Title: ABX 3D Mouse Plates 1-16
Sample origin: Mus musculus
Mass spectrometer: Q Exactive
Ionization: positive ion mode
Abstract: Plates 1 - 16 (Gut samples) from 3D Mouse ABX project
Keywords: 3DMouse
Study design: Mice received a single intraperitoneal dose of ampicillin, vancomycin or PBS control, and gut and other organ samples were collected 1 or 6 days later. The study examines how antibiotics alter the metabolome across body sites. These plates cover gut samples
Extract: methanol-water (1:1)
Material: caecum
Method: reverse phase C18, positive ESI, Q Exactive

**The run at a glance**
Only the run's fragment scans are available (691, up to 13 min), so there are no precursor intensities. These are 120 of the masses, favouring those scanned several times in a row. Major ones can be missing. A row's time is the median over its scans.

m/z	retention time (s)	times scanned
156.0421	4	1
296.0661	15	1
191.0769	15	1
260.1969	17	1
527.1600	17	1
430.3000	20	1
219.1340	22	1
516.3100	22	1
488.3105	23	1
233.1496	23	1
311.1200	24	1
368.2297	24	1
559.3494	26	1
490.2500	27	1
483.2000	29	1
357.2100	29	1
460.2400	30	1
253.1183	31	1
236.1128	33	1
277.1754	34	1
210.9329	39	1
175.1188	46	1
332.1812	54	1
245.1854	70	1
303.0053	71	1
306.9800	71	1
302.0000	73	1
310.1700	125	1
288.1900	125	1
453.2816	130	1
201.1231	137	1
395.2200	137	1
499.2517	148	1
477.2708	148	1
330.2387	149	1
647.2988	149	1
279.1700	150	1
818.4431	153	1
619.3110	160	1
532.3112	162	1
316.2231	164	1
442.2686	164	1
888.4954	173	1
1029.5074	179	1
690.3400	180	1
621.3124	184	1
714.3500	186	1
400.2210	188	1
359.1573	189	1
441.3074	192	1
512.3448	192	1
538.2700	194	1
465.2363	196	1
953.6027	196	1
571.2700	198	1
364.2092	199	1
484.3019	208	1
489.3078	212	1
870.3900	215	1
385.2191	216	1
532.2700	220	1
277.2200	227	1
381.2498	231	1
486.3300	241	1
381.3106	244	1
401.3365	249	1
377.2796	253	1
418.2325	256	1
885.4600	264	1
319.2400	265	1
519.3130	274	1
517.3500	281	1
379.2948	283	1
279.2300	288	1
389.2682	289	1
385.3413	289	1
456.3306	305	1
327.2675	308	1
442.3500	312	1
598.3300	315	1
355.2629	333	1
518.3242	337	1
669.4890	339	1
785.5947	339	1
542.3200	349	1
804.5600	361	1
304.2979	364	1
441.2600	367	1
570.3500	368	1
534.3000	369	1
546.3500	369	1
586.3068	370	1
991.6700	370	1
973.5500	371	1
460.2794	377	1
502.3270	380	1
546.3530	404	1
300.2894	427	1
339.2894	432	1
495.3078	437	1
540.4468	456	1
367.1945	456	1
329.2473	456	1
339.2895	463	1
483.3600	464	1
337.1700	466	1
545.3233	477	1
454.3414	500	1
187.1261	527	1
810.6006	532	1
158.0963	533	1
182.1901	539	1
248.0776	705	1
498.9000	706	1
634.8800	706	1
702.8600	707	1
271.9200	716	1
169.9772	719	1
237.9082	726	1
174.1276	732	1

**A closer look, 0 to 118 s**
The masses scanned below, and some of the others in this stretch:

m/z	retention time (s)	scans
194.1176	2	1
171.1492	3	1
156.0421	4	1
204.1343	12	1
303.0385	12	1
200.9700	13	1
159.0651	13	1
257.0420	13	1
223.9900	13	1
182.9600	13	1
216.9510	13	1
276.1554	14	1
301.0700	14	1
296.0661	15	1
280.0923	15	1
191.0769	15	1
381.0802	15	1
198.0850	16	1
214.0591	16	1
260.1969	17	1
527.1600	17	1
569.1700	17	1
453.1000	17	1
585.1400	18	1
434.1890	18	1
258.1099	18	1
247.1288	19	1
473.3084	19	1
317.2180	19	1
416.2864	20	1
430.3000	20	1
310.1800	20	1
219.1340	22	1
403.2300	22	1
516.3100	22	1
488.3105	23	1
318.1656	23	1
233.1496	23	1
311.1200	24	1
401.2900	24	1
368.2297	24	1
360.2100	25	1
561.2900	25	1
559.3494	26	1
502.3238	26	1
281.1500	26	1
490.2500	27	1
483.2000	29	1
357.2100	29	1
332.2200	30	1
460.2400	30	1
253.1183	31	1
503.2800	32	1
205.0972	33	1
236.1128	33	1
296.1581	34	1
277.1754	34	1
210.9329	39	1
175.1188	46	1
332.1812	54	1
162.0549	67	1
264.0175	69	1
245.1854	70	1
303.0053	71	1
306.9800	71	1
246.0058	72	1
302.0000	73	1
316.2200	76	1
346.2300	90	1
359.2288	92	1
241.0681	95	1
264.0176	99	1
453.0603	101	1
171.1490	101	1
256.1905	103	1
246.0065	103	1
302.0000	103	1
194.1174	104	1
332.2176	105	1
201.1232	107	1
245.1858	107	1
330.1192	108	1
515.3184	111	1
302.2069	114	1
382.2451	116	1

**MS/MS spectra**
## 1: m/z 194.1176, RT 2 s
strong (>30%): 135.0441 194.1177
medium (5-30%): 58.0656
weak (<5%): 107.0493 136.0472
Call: Precursor loses C3H9N to 135.0441. [M]+ of C11H16NO2; best candidate, uncertain: (4-carboxyphenyl)methyl-trimethylazanium, C[N+](C)(C)Cc1ccc(C(=O)O)cc1. Estimated probability 0.58.
Candidates for C11H16NO2 [M]+, with the chance of each: (4-carboxyphenyl)methyl-trimethylazanium, C[N+](C)(C)Cc1ccc(C(=O)O)cc1 0.58; (3-carboxyphenyl)methyl-trimethylazanium, C[N+](C)(C)Cc1cccc(C(=O)O)c1 0.06; none of these 0.36

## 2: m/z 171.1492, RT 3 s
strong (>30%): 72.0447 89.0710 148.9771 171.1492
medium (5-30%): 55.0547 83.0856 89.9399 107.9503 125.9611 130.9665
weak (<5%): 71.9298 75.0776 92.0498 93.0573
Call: Tentatively 3-Cyclohexyl-1,1-dimethylurea, CN(C)C(=O)NC1CCCCC1 or a related isomer (C9H18N2O, [M+H]+). Estimated probability 0.65.
Candidates for C9H18N2O [M+H]+, with the chance of each: 3-Cyclohexyl-1,1-dimethylurea, CN(C)C(=O)NC1CCCCC1 0.35; none of these 0.65

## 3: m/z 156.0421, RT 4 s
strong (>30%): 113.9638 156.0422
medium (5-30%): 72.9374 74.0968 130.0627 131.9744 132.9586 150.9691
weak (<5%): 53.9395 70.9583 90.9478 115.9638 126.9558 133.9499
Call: Reads as inorganic or metal-containing ion. This scan alone may not settle the call. Estimated probability 0.78.

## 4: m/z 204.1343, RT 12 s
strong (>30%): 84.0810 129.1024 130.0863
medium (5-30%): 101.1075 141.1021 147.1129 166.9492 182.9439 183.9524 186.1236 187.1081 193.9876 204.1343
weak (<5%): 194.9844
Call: Precursor loses NH3 to 187.1081, C2H5NO2 to 129.1024. Likely GK dipeptide, NCCCCC(NC(=O)CN)C(=O)O or a close isomer (C8H17N3O3, [M+H]+). Estimated probability 0.74.

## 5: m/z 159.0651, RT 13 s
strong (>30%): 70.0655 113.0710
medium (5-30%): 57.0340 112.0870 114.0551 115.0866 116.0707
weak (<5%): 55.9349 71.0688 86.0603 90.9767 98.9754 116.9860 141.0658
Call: Fragments with one fitting formula: 114.0551 C5H8NO2+, 113.0710 C5H9N2O+, 57.0340 C3H5O+.

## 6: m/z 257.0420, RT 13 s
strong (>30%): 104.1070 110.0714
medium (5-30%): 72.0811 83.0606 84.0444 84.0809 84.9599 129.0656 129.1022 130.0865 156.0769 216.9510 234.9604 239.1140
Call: Fragments with one fitting formula: 156.0769 C6H10N3O2+, 129.0656 C5H9N2O2+, 110.0714 C5H8N3+, 84.0444 C4H6NO+, 83.0606 C4H7N2+. Possible markers: 110.0714 (histidine immonium).

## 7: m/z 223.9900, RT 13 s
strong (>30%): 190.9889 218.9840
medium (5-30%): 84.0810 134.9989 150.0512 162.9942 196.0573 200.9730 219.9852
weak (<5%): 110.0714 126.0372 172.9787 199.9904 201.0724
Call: Reads as metal adduct ion. Estimated probability 0.58.

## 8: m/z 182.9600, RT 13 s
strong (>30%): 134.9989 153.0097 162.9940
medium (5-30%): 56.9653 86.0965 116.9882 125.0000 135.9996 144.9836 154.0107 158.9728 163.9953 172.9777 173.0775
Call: No annotation.

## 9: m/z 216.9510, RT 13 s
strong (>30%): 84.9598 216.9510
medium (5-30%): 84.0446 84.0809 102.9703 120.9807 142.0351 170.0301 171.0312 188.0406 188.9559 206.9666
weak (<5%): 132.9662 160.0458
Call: Reads as inorganic or metal-containing ion. This scan alone may not settle the call. Estimated probability 0.78.

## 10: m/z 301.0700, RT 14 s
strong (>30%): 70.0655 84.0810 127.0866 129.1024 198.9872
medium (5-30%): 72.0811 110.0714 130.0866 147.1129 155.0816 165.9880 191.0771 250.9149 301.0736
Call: Fragments with one fitting formula: 129.1024 C6H13N2O+, 127.0866 C6H11N2O+, 84.0810 C5H10N+, 72.0811 C4H10N+, 70.0655 C4H8N+. Possible markers: 84.0810 (lysine or pipecolate immonium), 70.0655 (proline immonium).

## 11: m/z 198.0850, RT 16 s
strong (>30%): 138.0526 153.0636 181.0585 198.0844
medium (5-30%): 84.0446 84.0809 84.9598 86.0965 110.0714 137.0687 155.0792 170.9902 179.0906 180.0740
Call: The precursor loses H3N (ammonia) to 181.0585, CH3NO (formamide (or NH3 + CO)) to 153.0636. Tentative: Citrulline (C6H13N3O3, [M+Na]+), NC(=O)NCCCC(N)C(=O)O, or a close isomer.

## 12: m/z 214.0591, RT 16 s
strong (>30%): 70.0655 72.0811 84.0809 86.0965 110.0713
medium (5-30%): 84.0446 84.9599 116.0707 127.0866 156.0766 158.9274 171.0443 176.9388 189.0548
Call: Appears at about the same time as scan 11, and the two masses fit one molecule, C6H13N3O3, as [M+Na]+ there and [M+K]+ here. [M+K]+ of C6H13N3O3; best candidate, uncertain: Citrulline, NC(=O)NCCCC(N)C(=O)O. Estimated probability 0.55.
Candidates for C6H13N3O3 [M+K]+, with the chance of each: Citrulline, NC(=O)NCCCC(N)C(=O)O 0.55; none of these 0.45

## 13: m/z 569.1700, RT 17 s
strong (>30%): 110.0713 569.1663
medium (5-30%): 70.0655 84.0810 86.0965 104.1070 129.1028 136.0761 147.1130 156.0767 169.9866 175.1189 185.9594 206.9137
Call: Fragments with one fitting formula: 136.0761 C8H10NO+, 129.1028 C6H13N2O+, 110.0713 C5H8N3+, 84.0810 C5H10N+, 70.0655 C4H8N+. Possible markers: 136.0761 (tyrosine immonium), 110.0713 (histidine immonium), 84.0810 (lysine or pipecolate immonium).

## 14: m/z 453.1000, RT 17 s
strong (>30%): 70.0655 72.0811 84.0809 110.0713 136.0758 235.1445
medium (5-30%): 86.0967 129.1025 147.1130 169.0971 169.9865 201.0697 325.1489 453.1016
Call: [2M+Na]+ of C5H14NO6P; best candidate, uncertain: glycerol-3-phosphoethanolamine, NCCOP(=O)(O)OCC(O)CO. Another ion of the same compound would help confirm this. Estimated probability 0.68.

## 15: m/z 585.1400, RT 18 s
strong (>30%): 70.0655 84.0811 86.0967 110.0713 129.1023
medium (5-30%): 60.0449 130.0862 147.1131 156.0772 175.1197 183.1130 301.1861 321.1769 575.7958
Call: Fragments with one fitting formula: 129.1023 C6H13N2O+, 110.0713 C5H8N3+, 86.0967 C5H12N+, 84.0811 C5H10N+, 70.0655 C4H8N+. Possible markers: 110.0713 (histidine immonium), 86.0967 (leucine or isoleucine immonium), 84.0811 (lysine or pipecolate immonium).

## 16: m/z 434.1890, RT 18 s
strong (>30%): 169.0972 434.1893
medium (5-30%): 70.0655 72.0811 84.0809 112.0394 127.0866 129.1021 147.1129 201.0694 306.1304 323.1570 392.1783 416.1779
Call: Precursor loses H2O to 416.1779, C2H2O to 392.1783. Ion C17H32N5O4S2+, likely [M+H]+ of C17H31N5O4S2; structure open. Estimated probability 0.86.

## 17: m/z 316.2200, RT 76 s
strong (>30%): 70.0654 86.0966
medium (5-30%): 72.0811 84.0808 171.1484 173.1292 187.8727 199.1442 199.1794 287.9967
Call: Fragments: 86.0966 C5H12N+, 72.0811 C4H10N+, 70.0654 C4H8N+. Ion C15H30N3O4+, likely [M+H]+ of C15H29N3O4; structure open. Estimated probability 0.73.
Candidates for C15H29N3O4 [M+H]+, with the chance of each: Ile-Ile-Ala, CCC(C)C(N)C(=O)NC(C(=O)NC(C)C(=O)O)C(C)CC 0.09; Leu-Ile-Ala, CCC(C)C(NC(=O)C(N)CC(C)C)C(=O)NC(C)C(=O)O 0.09; Ile-Leu-Ala, CCC(C)C(N)C(=O)NC(CC(C)C)C(=O)NC(C)C(=O)O 0.04; none of these 0.78

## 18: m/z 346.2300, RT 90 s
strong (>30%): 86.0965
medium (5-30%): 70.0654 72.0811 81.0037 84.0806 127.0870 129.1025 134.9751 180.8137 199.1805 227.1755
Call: Fragments with one fitting formula: 129.1025 C6H13N2O+, 86.0965 C5H12N+, 84.0806 C5H10N+, 72.0811 C4H10N+, 70.0654 C4H8N+. Possible markers: 86.0965 (leucine or isoleucine immonium).

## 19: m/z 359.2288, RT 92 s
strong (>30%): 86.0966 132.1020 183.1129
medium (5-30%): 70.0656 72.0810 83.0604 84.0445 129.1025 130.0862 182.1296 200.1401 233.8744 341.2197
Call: Tentatively Gln-Val-Leu, CC(C)CC(NC(=O)C(NC(=O)C(N)CCC(N)=O)C(C)C)C(=O)O or a related isomer (C16H30N4O5, [M+H]+). Estimated probability 0.51.
Candidates for C16H30N4O5 [M+H]+, with the chance of each: Gln-Val-Leu, CC(C)CC(NC(=O)C(NC(=O)C(N)CCC(N)=O)C(C)C)C(=O)O 0.17; Gln-Val-Ile, CCC(C)C(NC(=O)C(NC(=O)C(N)CCC(N)=O)C(C)C)C(=O)O 0.10; Gln-Leu-Val, CC(C)CC(NC(=O)C(N)CCC(N)=O)C(=O)NC(C(=O)O)C(C)C 0.05; none of these 0.68

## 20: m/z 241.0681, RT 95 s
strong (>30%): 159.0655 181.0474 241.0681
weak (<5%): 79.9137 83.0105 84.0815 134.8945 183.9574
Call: Precursor loses C2H4O2 to 181.0474. [M+Na]+ of C9H14O6; best candidate, uncertain: triacetin, CC(=O)OCC(COC(C)=O)OC(C)=O. Estimated probability 0.69. Likely class: Glycerolipids.
Candidates for C9H14O6 [M+Na]+, with the chance of each: triacetin, CC(=O)OCC(COC(C)=O)OC(C)=O 0.69; none of these 0.31

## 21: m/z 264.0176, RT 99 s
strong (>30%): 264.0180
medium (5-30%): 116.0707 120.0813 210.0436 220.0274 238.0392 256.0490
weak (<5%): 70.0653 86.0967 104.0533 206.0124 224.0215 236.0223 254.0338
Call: Precursor loses CO to 236.0223, CO2 to 220.0274. Fragments with one fitting formula: 70.0653 C4H8N+.

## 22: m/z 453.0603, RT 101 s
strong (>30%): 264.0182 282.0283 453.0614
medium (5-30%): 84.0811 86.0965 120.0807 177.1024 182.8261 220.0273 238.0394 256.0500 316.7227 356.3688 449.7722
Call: Fragments with one fitting formula: 120.0807 C8H10N+, 86.0965 C5H12N+, 84.0811 C5H10N+. Possible markers: 120.0807 (phenylalanine immonium), 86.0965 (leucine or isoleucine immonium).

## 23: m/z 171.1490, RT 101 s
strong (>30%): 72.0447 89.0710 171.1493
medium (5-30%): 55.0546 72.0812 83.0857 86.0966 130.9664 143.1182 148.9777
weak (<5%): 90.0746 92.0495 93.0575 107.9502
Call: Ion C9H19N2O+, likely [M+H]+ of C9H18N2O; structure open. Estimated probability 0.88.
Candidates for C9H18N2O [M+H]+, with the chance of each: 3-Cyclohexyl-1,1-dimethylurea, CN(C)C(=O)NC1CCCCC1 0.27; none of these 0.73

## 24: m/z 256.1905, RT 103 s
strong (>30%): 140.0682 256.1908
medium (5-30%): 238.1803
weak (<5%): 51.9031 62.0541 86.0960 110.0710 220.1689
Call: Precursor loses H2O to 238.1803. Tentative composition C14H26NO3+.

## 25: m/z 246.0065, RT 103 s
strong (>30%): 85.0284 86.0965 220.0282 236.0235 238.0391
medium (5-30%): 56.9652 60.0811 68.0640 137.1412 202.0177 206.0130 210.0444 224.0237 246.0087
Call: Fragments with one fitting formula: 85.0284 C4H5O2+. Possible markers: 85.0284 (the acylcarnitine marker).

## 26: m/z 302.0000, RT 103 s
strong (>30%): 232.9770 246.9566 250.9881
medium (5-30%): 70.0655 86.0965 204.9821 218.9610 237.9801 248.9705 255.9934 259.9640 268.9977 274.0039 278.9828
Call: Reads as inorganic or metal-containing ion. Estimated probability 0.80.

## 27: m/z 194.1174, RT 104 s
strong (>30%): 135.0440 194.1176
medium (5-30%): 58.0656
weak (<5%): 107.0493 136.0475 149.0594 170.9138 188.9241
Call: Precursor loses C3H9N to 135.0440. [M]+ of C11H16NO2; best candidate, uncertain: (4-carboxyphenyl)methyl-trimethylazanium, C[N+](C)(C)Cc1ccc(C(=O)O)cc1. Estimated probability 0.58.
Candidates for C11H16NO2 [M]+, with the chance of each: (4-carboxyphenyl)methyl-trimethylazanium, C[N+](C)(C)Cc1ccc(C(=O)O)cc1 0.58; (3-carboxyphenyl)methyl-trimethylazanium, C[N+](C)(C)Cc1cccc(C(=O)O)c1 0.06; none of these 0.36

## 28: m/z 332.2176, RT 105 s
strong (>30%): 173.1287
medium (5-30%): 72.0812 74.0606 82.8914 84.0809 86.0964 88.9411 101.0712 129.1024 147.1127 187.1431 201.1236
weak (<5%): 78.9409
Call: Ion C15H30N3O5+, likely [M+H]+ of C15H29N3O5; structure open. Estimated probability 0.98.
Candidates for C15H29N3O5 [M+H]+, with the chance of each: Thr-Val-Leu, CC(C)CC(NC(=O)C(NC(=O)C(N)C(C)O)C(C)C)C(=O)O 0.21; Thr-Val-Ile, CCC(C)C(NC(=O)C(NC(=O)C(N)C(C)O)C(C)C)C(=O)O 0.09; none of these 0.70

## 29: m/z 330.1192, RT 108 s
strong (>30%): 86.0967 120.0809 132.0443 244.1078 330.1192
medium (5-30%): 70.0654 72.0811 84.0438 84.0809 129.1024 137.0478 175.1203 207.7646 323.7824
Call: Fragments with one fitting formula: 120.0809 C8H10N+, 86.0967 C5H12N+, 84.0809 C5H10N+, 72.0811 C4H10N+, 70.0654 C4H8N+. Possible markers: 120.0809 (phenylalanine immonium), 86.0967 (leucine or isoleucine immonium), 70.0654 (proline immonium). Tentative formulas, best first: C15H16N5O4+ 0.81. Top candidate: [M+H]+ of C15H15N5O4.

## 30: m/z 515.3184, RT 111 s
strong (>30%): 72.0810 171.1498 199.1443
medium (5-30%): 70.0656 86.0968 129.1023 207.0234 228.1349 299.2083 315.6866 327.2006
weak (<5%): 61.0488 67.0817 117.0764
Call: Ion C23H43N6O7+, likely [M+H]+ of C23H42N6O7; structure open. Estimated probability 0.80.
Candidates for C23H42N6O7 [M+H]+, with the chance of each: CC(NC(=O)C(NC(=O)C(C)NC(=O)CNC(=O)C(NC(=O)C(N)C(C)C)C(C)C)C(C)C)C(=O)O (in silico) 0.13; none of these 0.87

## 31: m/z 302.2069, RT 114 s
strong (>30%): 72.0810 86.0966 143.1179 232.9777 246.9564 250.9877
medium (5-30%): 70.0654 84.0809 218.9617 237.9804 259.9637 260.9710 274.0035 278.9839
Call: Composition C14H28N3O4+; not identified further. This scan alone may not settle the call. Much of the strong signal is not assigned to this ion.

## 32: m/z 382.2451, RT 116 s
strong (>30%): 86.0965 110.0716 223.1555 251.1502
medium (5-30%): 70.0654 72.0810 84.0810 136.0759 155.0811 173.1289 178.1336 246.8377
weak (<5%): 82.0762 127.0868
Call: Tentatively CCC(C)C(NC(=O)C(Cc1cnc[nH]1)NC(=O)C(N)CC(C)C)C(=O)O or a related isomer (C18H31N5O4, [M+H]+). Estimated probability 0.52.

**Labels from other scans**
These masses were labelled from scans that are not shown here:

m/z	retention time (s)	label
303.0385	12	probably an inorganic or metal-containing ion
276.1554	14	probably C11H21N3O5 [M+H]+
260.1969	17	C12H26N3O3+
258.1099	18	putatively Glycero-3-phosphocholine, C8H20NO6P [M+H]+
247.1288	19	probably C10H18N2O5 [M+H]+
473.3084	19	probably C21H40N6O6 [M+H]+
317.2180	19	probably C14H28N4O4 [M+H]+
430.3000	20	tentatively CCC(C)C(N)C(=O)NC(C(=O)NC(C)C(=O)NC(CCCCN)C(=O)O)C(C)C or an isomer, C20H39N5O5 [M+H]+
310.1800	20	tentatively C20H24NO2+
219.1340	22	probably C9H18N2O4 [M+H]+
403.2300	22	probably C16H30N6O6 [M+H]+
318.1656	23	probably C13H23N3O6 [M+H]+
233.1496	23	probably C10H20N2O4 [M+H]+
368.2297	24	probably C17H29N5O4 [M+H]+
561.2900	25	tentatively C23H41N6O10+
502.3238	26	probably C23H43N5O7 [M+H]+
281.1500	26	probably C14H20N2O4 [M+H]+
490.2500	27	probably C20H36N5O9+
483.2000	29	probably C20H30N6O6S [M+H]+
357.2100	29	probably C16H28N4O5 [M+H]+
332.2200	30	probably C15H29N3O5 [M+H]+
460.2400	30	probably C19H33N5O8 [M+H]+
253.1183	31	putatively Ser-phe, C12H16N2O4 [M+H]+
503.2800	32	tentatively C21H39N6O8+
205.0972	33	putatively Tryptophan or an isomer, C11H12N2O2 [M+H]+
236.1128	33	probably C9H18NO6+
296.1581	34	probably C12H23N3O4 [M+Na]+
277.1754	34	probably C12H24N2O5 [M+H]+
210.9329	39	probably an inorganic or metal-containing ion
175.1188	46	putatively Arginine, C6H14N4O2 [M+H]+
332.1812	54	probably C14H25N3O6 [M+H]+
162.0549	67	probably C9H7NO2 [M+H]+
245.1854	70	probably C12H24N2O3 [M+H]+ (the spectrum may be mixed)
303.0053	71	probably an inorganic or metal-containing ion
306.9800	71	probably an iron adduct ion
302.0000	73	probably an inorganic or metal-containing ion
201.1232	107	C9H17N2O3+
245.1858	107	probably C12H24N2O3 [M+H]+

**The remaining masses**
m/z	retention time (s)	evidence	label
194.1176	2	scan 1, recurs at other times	tentatively (4-carboxyphenyl)methyl-trimethylazanium, C11H16NO2 [M]+, usually a lab contaminant (perhaps background, or a peak's tail)
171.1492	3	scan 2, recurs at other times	tentatively 3-Cyclohexyl-1,1-dimethylurea or an isomer, C9H18N2O [M+H]+ (perhaps background, or a peak's tail)
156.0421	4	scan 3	probably an inorganic or metal-containing ion
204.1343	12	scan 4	likely GK dipeptide or an isomer, C8H17N3O3 [M+H]+
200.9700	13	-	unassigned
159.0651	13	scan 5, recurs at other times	unassigned (perhaps background, or a peak's tail)
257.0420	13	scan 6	unassigned
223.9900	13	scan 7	probably a metal adduct ion
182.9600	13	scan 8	unassigned
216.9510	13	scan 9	probably an inorganic or metal-containing ion
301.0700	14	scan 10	unassigned
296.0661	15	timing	probably [M+K]+ of the molecule that gives 258.1099 (putatively Glycero-3-phosphocholine)
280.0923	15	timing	probably [M+Na]+ of the molecule that gives 258.1099 (putatively Glycero-3-phosphocholine)
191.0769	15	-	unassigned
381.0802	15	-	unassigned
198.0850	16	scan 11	tentatively Citrulline or an isomer, C6H13N3O3 [M+Na]+
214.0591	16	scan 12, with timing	probably [M+K]+ of the molecule that gives 198.0850 (tentatively Citrulline or an isomer)
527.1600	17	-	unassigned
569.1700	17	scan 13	unassigned
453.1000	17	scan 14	tentatively glycerol-3-phosphoethanolamine, C5H14NO6P [2M+Na]+
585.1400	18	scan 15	unassigned
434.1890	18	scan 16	probably C17H31N5O4S2 [M+H]+
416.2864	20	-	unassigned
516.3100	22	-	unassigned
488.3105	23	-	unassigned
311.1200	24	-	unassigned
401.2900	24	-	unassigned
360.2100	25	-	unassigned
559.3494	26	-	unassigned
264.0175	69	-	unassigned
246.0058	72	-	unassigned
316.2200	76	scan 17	probably C15H29N3O4 [M+H]+
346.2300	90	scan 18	unassigned
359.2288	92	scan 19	tentatively Gln-Val-Leu or an isomer, C16H30N4O5 [M+H]+
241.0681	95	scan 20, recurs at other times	tentatively triacetin, C9H14O6 [M+Na]+ (perhaps background, or a peak's tail)
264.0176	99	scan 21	unassigned
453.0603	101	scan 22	unassigned
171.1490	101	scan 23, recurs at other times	probably C9H18N2O [M+H]+ (perhaps background, or a peak's tail)
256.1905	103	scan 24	tentatively C14H26NO3+
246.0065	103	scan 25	unassigned
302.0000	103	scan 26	probably an inorganic or metal-containing ion
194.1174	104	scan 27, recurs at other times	tentatively (4-carboxyphenyl)methyl-trimethylazanium, C11H16NO2 [M]+, usually a lab contaminant (perhaps background, or a peak's tail)
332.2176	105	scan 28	probably C15H29N3O5 [M+H]+
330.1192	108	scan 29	unassigned
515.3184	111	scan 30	probably C23H42N6O7 [M+H]+
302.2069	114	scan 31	probably C14H28N3O4+ (the spectrum may be mixed)
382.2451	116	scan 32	tentatively CCC(C)C(NC(=O)C(Cc1cnc[nH]1)NC(=O)C(N)CC(C)C)C(=O)O or an isomer, C18H31N5O4 [M+H]+

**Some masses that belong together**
- At 16 s, 2 masses probably come from one molecule, tentatively Citrulline or an isomer (C6H13N3O3): 198.0850 [M+Na]+ and 214.0591 [M+K]+.
- At 18 s, 3 masses probably come from one molecule, putatively Glycero-3-phosphocholine (C8H20NO6P): 258.1099 [M+H]+, 280.0923 [M+Na]+ and 296.0661 [M+K]+.